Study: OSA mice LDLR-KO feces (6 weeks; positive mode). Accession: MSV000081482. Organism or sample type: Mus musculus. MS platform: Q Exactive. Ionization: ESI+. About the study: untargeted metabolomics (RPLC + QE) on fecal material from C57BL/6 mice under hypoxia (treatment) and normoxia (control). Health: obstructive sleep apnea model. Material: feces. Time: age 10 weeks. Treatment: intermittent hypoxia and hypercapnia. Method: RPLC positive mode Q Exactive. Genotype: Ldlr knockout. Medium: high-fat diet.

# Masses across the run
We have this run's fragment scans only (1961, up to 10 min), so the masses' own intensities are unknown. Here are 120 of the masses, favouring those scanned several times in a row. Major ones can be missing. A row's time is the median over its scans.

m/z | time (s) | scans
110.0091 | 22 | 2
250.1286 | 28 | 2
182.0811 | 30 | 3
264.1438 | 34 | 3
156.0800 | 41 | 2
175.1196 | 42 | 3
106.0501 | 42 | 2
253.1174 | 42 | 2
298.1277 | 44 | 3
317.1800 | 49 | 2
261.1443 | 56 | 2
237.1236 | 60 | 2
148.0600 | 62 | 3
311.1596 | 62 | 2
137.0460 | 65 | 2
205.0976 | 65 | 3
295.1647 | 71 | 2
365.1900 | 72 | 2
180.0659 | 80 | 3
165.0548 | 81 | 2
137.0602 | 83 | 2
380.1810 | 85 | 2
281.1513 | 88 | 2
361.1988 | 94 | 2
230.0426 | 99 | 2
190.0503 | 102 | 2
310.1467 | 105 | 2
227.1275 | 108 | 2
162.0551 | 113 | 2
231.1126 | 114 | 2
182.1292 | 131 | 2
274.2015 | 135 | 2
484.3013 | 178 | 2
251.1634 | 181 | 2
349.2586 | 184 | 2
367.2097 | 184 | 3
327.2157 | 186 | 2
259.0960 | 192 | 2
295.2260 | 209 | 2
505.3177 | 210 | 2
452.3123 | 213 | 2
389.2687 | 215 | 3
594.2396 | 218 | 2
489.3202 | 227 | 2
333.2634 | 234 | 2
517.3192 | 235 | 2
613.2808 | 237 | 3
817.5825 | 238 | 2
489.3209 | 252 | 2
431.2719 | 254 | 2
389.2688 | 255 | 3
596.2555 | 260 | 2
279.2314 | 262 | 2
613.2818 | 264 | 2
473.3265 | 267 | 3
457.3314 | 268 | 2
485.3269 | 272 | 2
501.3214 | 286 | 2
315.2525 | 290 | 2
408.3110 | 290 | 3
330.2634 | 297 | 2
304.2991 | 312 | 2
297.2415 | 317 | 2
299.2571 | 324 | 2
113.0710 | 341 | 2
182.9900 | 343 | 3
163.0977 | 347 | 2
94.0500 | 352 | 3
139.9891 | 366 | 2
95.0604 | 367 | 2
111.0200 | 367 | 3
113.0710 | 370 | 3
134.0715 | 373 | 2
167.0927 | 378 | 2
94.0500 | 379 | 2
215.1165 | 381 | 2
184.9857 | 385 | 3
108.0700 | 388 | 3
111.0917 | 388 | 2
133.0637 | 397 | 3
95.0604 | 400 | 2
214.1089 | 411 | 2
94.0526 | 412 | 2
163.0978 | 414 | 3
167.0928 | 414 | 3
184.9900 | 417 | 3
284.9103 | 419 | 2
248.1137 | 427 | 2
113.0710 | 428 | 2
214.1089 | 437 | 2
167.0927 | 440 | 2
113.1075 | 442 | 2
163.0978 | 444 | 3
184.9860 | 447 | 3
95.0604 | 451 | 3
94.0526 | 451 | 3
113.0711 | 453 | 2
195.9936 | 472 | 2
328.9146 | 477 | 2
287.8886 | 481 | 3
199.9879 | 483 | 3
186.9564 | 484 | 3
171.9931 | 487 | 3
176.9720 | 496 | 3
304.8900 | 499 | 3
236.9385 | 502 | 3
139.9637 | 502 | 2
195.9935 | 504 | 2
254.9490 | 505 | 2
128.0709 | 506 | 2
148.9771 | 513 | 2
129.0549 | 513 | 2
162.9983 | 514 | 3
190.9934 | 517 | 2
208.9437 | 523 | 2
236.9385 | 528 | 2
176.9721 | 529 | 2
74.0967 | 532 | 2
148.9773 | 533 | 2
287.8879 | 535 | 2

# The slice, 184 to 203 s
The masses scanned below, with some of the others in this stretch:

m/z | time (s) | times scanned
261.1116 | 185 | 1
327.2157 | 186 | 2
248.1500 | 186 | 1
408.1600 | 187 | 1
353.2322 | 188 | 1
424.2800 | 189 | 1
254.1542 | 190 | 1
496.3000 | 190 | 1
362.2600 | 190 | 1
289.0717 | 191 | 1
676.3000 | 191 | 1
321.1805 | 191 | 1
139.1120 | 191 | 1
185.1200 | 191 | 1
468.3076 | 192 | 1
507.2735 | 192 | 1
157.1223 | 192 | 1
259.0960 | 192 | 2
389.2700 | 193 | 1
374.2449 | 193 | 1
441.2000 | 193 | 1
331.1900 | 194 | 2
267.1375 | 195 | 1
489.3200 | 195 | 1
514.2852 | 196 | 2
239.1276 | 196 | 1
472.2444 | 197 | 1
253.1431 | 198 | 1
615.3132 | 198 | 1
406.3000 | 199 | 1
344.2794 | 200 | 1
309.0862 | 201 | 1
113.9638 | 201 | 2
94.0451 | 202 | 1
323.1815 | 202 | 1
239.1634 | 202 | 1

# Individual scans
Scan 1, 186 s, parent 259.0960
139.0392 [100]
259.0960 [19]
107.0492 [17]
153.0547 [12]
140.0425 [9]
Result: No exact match. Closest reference: Afzelechin, Oc1ccc(C2Oc3cc(O)cc(O)c3CC2O)cc1 ([M+H]+ 275.0914), shifted by -15.9949 (-O). Likely C15H14O4, observed as [M+H]+. The link is tentative.
Peak formulas, by exact mass: m/z 107.0492 C7H7O+; m/z 139.0392 C7H7O3+; m/z 153.0547 C8H9O3+; m/z 259.0960 precursor

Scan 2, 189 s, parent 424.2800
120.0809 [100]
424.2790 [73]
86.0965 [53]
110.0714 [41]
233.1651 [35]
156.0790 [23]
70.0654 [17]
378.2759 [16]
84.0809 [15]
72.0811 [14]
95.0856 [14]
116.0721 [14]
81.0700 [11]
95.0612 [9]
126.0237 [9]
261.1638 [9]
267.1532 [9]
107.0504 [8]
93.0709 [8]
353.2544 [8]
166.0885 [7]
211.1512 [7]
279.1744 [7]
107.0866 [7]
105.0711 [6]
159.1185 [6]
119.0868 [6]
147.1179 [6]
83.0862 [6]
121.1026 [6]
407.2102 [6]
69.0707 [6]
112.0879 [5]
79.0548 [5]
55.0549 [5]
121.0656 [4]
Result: Neutral losses: CH2O2 to 378.2759. Candidate ion formulas, none certain: C22H38N3O5+, score 0.66. Top candidate: [M+H]+ of C22H37N3O5. If C22H38N3O5+: fragment formulas: 378.2759 C21H36N3O3+, 279.1744 C20H23O+, 261.1638 C20H21+, 233.1651 C14H21N2O+, 147.1179 C11H15+, 120.0809 C8H10N+, 119.0868 C9H11+, 112.0879 C5H10N3+, 110.0714 C5H8N3+, 107.0866 C8H11+, 107.0504 C7H7O+, 105.0711 C8H9+, 95.0856 C7H11+, 95.0612 C5H7N2+, 93.0709 C7H9+, 86.0965 C5H12N+, 84.0809 C5H10N+, 83.0862 C6H11+, 81.0700 C6H9+, 79.0548 C6H7+, 72.0811 C4H10N+, 70.0654 C4H8N+, 69.0707 C5H9+, 55.0549 C4H7+. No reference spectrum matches.

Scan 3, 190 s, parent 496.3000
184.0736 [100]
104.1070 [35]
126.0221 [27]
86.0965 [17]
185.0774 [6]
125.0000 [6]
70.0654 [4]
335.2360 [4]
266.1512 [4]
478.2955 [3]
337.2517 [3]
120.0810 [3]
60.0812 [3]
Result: C23H47NO8P+; most likely C23H46NO8P as [M+H]+. No structure assigned. Estimated probability 0.95. Class: Glycerophospholipids.
Peak formulas, by exact mass: m/z 70.0654 C4H8N+; m/z 86.0965 C5H12N+; m/z 104.1070 C5H14NO+; m/z 125.0000 C2H6O4P+; m/z 184.0736 C5H15NO4P+

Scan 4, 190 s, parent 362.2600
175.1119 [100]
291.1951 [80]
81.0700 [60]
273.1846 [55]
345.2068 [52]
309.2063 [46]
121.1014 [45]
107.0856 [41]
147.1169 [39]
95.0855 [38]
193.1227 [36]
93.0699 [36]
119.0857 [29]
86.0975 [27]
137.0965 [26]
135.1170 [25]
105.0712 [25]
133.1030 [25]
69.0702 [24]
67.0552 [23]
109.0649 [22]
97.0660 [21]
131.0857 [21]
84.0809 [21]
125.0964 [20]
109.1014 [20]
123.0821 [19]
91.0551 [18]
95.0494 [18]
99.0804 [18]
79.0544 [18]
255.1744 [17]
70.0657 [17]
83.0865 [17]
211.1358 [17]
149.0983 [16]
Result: Fragments with one fitting formula: 147.1169 C11H15+, 135.1170 C10H15+, 131.0857 C10H11+, 119.0857 C9H11+, 109.1014 C8H13+, 107.0856 C8H11+, 105.0712 C8H9+, 97.0660 C6H9O+, 95.0855 C7H11+, 93.0699 C7H9+, 91.0551 C7H7+, 86.0975 C5H12N+, 84.0809 C5H10N+, 83.0865 C6H11+, 81.0700 C6H9+, 79.0544 C6H7+, 70.0657 C4H8N+, 69.0702 C5H9+, 67.0552 C5H7+. Possible markers: 91.0551 (benzyl or tropylium), 86.0975 (leucine or isoleucine immonium), 84.0809 (lysine or pipecolate immonium). No confident formula. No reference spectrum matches.

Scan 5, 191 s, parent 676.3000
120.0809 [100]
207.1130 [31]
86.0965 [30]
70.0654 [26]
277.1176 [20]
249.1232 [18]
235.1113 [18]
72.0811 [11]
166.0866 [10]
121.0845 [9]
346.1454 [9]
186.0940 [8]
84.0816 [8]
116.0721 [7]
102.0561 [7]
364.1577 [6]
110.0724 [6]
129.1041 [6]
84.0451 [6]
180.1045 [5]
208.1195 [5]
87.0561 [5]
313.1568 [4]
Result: C35H42N5O9+; most likely C35H41N5O9 as [M+H]+. No structure assigned. Estimated probability 0.97. Class: Carboxylic acids and derivatives.
Possible structures for C35H41N5O9 [M+H]+ (probability): NC(Cc1ccccc1)C(=O)NC(CCC(=O)O)C(=O)NC(CO)C(=O)NC(Cc1ccccc1)C(=O)NC(Cc1ccccc1)C(=O)O (in silico) 19%; NC(CO)C(=O)NC(Cc1ccccc1)C(=O)NC(CCC(=O)O)C(=O)NC(Cc1ccccc1)C(=O)NC(Cc1ccccc1)C(=O)O (in silico) 3%; other 78%
Peak formulas, by exact mass: m/z 70.0654 C4H8N+; m/z 72.0811 C4H10N+; m/z 84.0451 C4H6NO+; m/z 84.0816 C5H10N+; m/z 86.0965 C5H12N+; m/z 87.0561 C3H7N2O+; m/z 102.0561 C4H8NO2+; m/z 120.0809 C8H10N+; m/z 166.0866 C9H12NO2+; m/z 207.1130 C11H15N2O2+; m/z 235.1113 C17H15O+; m/z 249.1232 C13H17N2O3+; m/z 277.1176 C14H17N2O4+; m/z 346.1454 C22H20NO3+

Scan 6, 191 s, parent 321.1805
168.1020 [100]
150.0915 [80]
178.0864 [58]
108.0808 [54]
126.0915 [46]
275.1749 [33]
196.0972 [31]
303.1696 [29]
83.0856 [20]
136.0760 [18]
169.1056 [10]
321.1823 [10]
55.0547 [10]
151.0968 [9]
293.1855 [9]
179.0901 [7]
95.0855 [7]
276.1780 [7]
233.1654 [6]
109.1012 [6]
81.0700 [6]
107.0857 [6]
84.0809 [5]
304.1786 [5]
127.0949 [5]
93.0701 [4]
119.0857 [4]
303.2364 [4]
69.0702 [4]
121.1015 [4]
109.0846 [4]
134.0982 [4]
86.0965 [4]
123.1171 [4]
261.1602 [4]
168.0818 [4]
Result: C17H25N2O4+; most likely C17H24N2O4 as [M+H]+. No structure assigned. Estimated probability 0.91.
Peak formulas, by exact mass: m/z 55.0547 C4H7+; m/z 69.0702 C5H9+; m/z 81.0700 C6H9+; m/z 83.0856 C6H11+; m/z 84.0809 C5H10N+; m/z 93.0701 C7H9+; m/z 95.0855 C7H11+; m/z 107.0857 C8H11+; m/z 108.0808 C7H10N+; m/z 109.1012 C8H13+; m/z 119.0857 C9H11+; m/z 126.0915 C7H12NO+; m/z 136.0760 C8H10NO+; m/z 150.0915 C9H12NO+; m/z 168.1020 C9H14NO2+; m/z 178.0864 C10H12NO2+; m/z 196.0972 C10H14NO3+; m/z 233.1654 C14H21N2O+ (C3H4O3 lost); m/z 275.1749 C16H23N2O2+ (CH2O2 lost); m/z 293.1855 C16H25N2O3+ (CO lost); m/z 303.1696 C17H23N2O3+ (H2O lost); m/z 321.1823 precursor

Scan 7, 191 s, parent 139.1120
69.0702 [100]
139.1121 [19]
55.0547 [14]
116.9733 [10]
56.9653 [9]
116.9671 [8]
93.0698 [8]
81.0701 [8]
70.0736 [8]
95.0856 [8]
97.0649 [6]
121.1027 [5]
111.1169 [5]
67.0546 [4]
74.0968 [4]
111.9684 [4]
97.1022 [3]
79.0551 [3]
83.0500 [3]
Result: The ion is C9H15O+. Estimated probability 1.00.
Peak formulas, by exact mass: m/z 55.0547 C4H7+ (C5H8O lost); m/z 67.0546 C5H7+ (C4H8O lost); m/z 69.0702 C5H9+ (C4H6O lost); m/z 81.0701 C6H9+ (C3H6O lost); m/z 93.0698 C7H9+ (C2H6O lost); m/z 95.0856 C7H11+ (C2H4O lost); m/z 97.0649 C6H9O+ (C3H6 lost); m/z 111.1169 C8H15+ (CO lost); m/z 139.1121 precursor

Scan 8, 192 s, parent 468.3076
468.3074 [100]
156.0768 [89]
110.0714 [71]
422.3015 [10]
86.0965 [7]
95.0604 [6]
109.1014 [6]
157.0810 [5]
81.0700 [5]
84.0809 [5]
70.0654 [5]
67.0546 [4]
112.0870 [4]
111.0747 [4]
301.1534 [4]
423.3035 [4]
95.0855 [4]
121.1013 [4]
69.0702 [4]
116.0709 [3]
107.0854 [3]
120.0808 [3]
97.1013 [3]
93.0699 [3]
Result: C24H42N3O6+; most likely C24H41N3O6 as [M+H]+. No structure assigned. Estimated probability 0.91. Class: Carboxylic acids and derivatives.
Peak formulas, by exact mass: m/z 67.0546 C5H7+; m/z 70.0654 C4H8N+; m/z 81.0700 C6H9+; m/z 84.0809 C5H10N+; m/z 86.0965 C5H12N+; m/z 95.0604 C5H7N2+; m/z 95.0855 C7H11+; m/z 109.1014 C8H13+; m/z 110.0714 C5H8N3+; m/z 112.0870 C5H10N3+; m/z 156.0768 C6H10N3O2+; m/z 422.3015 C23H40N3O4+ (CH2O2 lost); m/z 468.3074 precursor

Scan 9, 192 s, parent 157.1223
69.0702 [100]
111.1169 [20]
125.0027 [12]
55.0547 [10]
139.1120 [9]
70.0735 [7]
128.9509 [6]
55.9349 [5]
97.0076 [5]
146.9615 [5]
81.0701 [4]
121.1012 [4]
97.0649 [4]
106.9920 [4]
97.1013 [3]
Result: C9H17O2+; most likely C9H16O2 as [M+H]+. No structure assigned. Estimated probability 0.94.
Possible structures for C9H16O2 [M+H]+ (probability): Delta-nonalactone, CCCCC1CCCC(=O)O1 29%; 3-Methyl-4-octanolide, CCCCC1OC(=O)CC1C 8%; -Nonanolactone, CCCCCC1CCC(=O)O1 6%; 5-butyl-3-methyloxolan-2-one, CCCCC1CC(C)C(=O)O1 4%; 7-propyloxepan-2-one, CCCC1CCCCC(=O)O1 4%; other 49%
Peak formulas, by exact mass: m/z 55.0547 C4H7+; m/z 69.0702 C5H9+ (C4H8O2 lost); m/z 81.0701 C6H9+ (C3H8O2 lost); m/z 111.1169 C8H15+ (CH2O2 lost); m/z 139.1120 C9H15O+ (H2O lost)

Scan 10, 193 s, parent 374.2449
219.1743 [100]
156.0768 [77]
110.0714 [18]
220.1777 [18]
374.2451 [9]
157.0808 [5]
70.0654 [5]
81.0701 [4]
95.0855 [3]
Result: C21H32N3O3+; most likely C21H31N3O3 as [M+H]+. No structure assigned. Estimated probability 0.96. Class: Carboxylic acids and derivatives.
Possible structures for C21H31N3O3 [M+H]+ (probability): CC(C)(C)c1cc(CNC(Cc2cnc[nH]2)C(=O)O)cc(C(C)(C)C)c1O (in silico) 20%; other 80%
Peak formulas, by exact mass: m/z 70.0654 C4H8N+; m/z 110.0714 C5H8N3+; m/z 156.0768 C6H10N3O2+; m/z 219.1743 C15H23O+; m/z 374.2451 precursor

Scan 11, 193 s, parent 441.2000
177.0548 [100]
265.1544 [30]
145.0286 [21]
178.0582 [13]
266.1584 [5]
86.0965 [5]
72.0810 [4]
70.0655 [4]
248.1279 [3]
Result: C24H28N2O6, [M+H]+: Diferuloyl putrescine or an isomer (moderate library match). COc1cc(C=CC(=O)NCCCCNC(=O)C=Cc2ccc(O)c(OC)c2)ccc1O. (Benzenoids > Phenols).
Peak formulas, by exact mass: m/z 145.0286 C9H5O2+; m/z 177.0548 C10H9O3+; m/z 248.1279 C14H18NO3+; m/z 265.1544 C14H21N2O3+

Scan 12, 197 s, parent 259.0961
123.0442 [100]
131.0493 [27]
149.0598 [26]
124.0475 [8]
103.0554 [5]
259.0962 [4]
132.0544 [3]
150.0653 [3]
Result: The ion is C15H15O4+. Estimated probability 1.00.
Peak formulas, by exact mass: m/z 103.0554 C8H7+; m/z 123.0442 C7H7O2+; m/z 131.0493 C9H7O+; m/z 149.0598 C9H9O2+; m/z 259.0962 precursor

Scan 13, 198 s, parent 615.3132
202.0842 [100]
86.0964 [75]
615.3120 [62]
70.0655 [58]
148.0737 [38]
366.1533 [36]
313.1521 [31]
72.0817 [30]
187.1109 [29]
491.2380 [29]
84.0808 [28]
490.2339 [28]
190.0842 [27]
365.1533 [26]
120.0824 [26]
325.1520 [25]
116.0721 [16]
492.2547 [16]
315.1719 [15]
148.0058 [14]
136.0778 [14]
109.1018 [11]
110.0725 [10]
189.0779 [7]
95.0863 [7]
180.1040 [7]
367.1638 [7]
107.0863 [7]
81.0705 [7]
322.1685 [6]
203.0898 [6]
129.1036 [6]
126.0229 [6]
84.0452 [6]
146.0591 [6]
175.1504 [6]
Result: [M+Na]+ of C33H44N4O6; best candidate, uncertain: Urobilinogen, CCC1=C(C)C(Cc2[nH]c(Cc3[nH]c(CC4NC(=O)C(C)=C4CC)c(C)c3CCC(=O)O)c(CCC(=O)O)c2C)NC1=O. Estimated probability 0.56. Class: Tetrapyrroles and derivatives.
Possible structures for C33H44N4O6 [M+Na]+ (probability): Urobilinogen, CCC1=C(C)C(Cc2[nH]c(Cc3[nH]c(CC4NC(=O)C(C)=C4CC)c(C)c3CCC(=O)O)c(CCC(=O)O)c2C)NC1=O 56%; CCC1=C(C)C(Cc2[nH]c(Cc3[nH]c(CC4NC(=O)C(CC)=C4C)c(C)c3CCC(=O)O)c(CCC(=O)O)c2C)NC1=O 4%; other 40%
Peak formulas, by exact mass: m/z 70.0655 C4H8N+; m/z 72.0817 C4H10N+; m/z 81.0705 C6H9+; m/z 84.0452 C4H6NO+; m/z 84.0808 C5H10N+; m/z 86.0964 C5H12N+; m/z 95.0863 C7H11+; m/z 107.0863 C8H11+; m/z 109.1018 C8H13+; m/z 129.1036 C6H13N2O+; m/z 148.0737 C7H11NNaO+; m/z 189.0779 C9H9N4O+; m/z 190.0842 C9H13NNaO2+; m/z 202.0842 C10H13NNaO2+; m/z 365.1533 C24H22NaO2+; m/z 491.2380 C28H36NaO6+; m/z 492.2547 C31H35NNaO3+; m/z 615.3120 precursor

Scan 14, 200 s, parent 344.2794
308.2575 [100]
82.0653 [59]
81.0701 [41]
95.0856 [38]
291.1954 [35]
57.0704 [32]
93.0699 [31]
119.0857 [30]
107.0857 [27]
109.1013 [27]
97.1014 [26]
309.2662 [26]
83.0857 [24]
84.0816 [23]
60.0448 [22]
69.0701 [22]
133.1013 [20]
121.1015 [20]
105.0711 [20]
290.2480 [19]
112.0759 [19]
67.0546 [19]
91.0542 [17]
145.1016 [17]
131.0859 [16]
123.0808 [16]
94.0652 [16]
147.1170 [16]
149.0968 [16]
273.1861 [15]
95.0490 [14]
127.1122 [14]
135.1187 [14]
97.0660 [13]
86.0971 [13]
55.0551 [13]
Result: The ion is C19H38NO4+. Estimated probability 0.99.
Peak formulas, by exact mass: m/z 55.0551 C4H7+; m/z 57.0704 C4H9+; m/z 60.0448 C2H6NO+; m/z 67.0546 C5H7+; m/z 69.0701 C5H9+; m/z 81.0701 C6H9+; m/z 82.0653 C5H8N+; m/z 83.0857 C6H11+; m/z 84.0816 C5H10N+; m/z 86.0971 C5H12N+; m/z 91.0542 C7H7+; m/z 93.0699 C7H9+; m/z 94.0652 C6H8N+; m/z 95.0490 C6H7O+; m/z 95.0856 C7H11+; m/z 97.0660 C6H9O+; m/z 97.1014 C7H13+; m/z 105.0711 C8H9+; m/z 107.0857 C8H11+; m/z 109.1013 C8H13+; m/z 112.0759 C6H10NO+; m/z 119.0857 C9H11+; m/z 123.0808 C8H11O+; m/z 127.1122 C8H15O+; m/z 131.0859 C10H11+; m/z 133.1013 C10H13+; m/z 145.1016 C11H13+; m/z 147.1170 C11H15+; m/z 149.0968 C10H13O+; m/z 290.2480 C19H32NO+ (3 H2O lost); m/z 308.2575 C19H34NO2+ (2 H2O lost)

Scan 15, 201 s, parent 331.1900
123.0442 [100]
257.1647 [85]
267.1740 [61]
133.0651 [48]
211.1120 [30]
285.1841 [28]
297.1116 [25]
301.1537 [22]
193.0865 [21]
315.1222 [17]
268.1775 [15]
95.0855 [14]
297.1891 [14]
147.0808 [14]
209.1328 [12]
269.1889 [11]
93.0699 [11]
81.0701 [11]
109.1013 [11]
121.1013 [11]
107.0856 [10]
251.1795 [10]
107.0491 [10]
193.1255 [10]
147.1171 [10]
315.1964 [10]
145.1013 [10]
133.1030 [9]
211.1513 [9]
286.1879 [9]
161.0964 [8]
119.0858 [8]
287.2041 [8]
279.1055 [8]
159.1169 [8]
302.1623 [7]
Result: The ion is C20H27O4+. Estimated probability 1.00.
Peak formulas, by exact mass: m/z 81.0701 C6H9+; m/z 93.0699 C7H9+; m/z 95.0855 C7H11+; m/z 107.0491 C7H7O+; m/z 107.0856 C8H11+; m/z 109.1013 C8H13+; m/z 119.0858 C9H11+; m/z 123.0442 C7H7O2+; m/z 133.0651 C9H9O+; m/z 145.1013 C11H13+; m/z 147.0808 C10H11O+; m/z 147.1171 C11H15+; m/z 159.1169 C12H15+; m/z 161.0964 C11H13O+; m/z 193.0865 C11H13O3+; m/z 209.1328 C16H17+; m/z 211.1120 C15H15O+; m/z 251.1795 C19H23+ (CH4O4 lost); m/z 267.1740 C19H23O+ (CH2O2 + H2O lost); m/z 269.1889 C19H25O+ (CH2O3 lost); m/z 285.1841 C19H25O2+ (CH2O2 lost)

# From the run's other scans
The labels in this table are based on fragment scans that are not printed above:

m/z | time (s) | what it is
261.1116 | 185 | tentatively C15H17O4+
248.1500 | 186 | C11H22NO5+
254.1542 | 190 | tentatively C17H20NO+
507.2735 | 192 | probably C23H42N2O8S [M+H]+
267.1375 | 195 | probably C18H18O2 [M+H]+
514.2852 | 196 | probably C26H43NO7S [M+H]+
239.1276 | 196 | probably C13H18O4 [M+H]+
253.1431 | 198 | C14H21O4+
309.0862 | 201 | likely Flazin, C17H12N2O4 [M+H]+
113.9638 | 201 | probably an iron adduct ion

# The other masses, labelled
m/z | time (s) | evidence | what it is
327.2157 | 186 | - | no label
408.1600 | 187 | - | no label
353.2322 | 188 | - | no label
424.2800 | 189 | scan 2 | no label
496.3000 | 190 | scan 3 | probably C23H46NO8P [M+H]+
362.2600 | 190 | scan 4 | no label
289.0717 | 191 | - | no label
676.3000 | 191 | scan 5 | probably C35H41N5O9 [M+H]+
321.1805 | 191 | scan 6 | probably C17H24N2O4 [M+H]+
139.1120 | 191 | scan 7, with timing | probably [M+H-H2O]+ of the molecule that gives 157.1223 (C9H16O2)
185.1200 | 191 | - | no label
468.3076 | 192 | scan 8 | probably C24H41N3O6 [M+H]+
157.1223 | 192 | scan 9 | probably C9H16O2 [M+H]+
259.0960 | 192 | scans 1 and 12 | probably C15H14O4 [M+H]+
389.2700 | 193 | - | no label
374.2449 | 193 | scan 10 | probably C21H31N3O3 [M+H]+
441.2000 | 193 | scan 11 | tentatively Diferuloyl putrescine or an isomer, C24H28N2O6 [M+H]+
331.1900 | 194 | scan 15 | C20H27O4+
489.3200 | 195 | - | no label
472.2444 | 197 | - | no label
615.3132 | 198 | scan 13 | tentatively Urobilinogen, C33H44N4O6 [M+Na]+
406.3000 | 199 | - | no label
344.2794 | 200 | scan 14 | C19H38NO4+
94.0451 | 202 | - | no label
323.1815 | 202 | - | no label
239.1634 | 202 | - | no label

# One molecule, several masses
- At 192 s, 2 masses probably come from one molecule, C9H16O2: 157.1223 [M+H]+ and 139.1120 [M+H-H2O]+.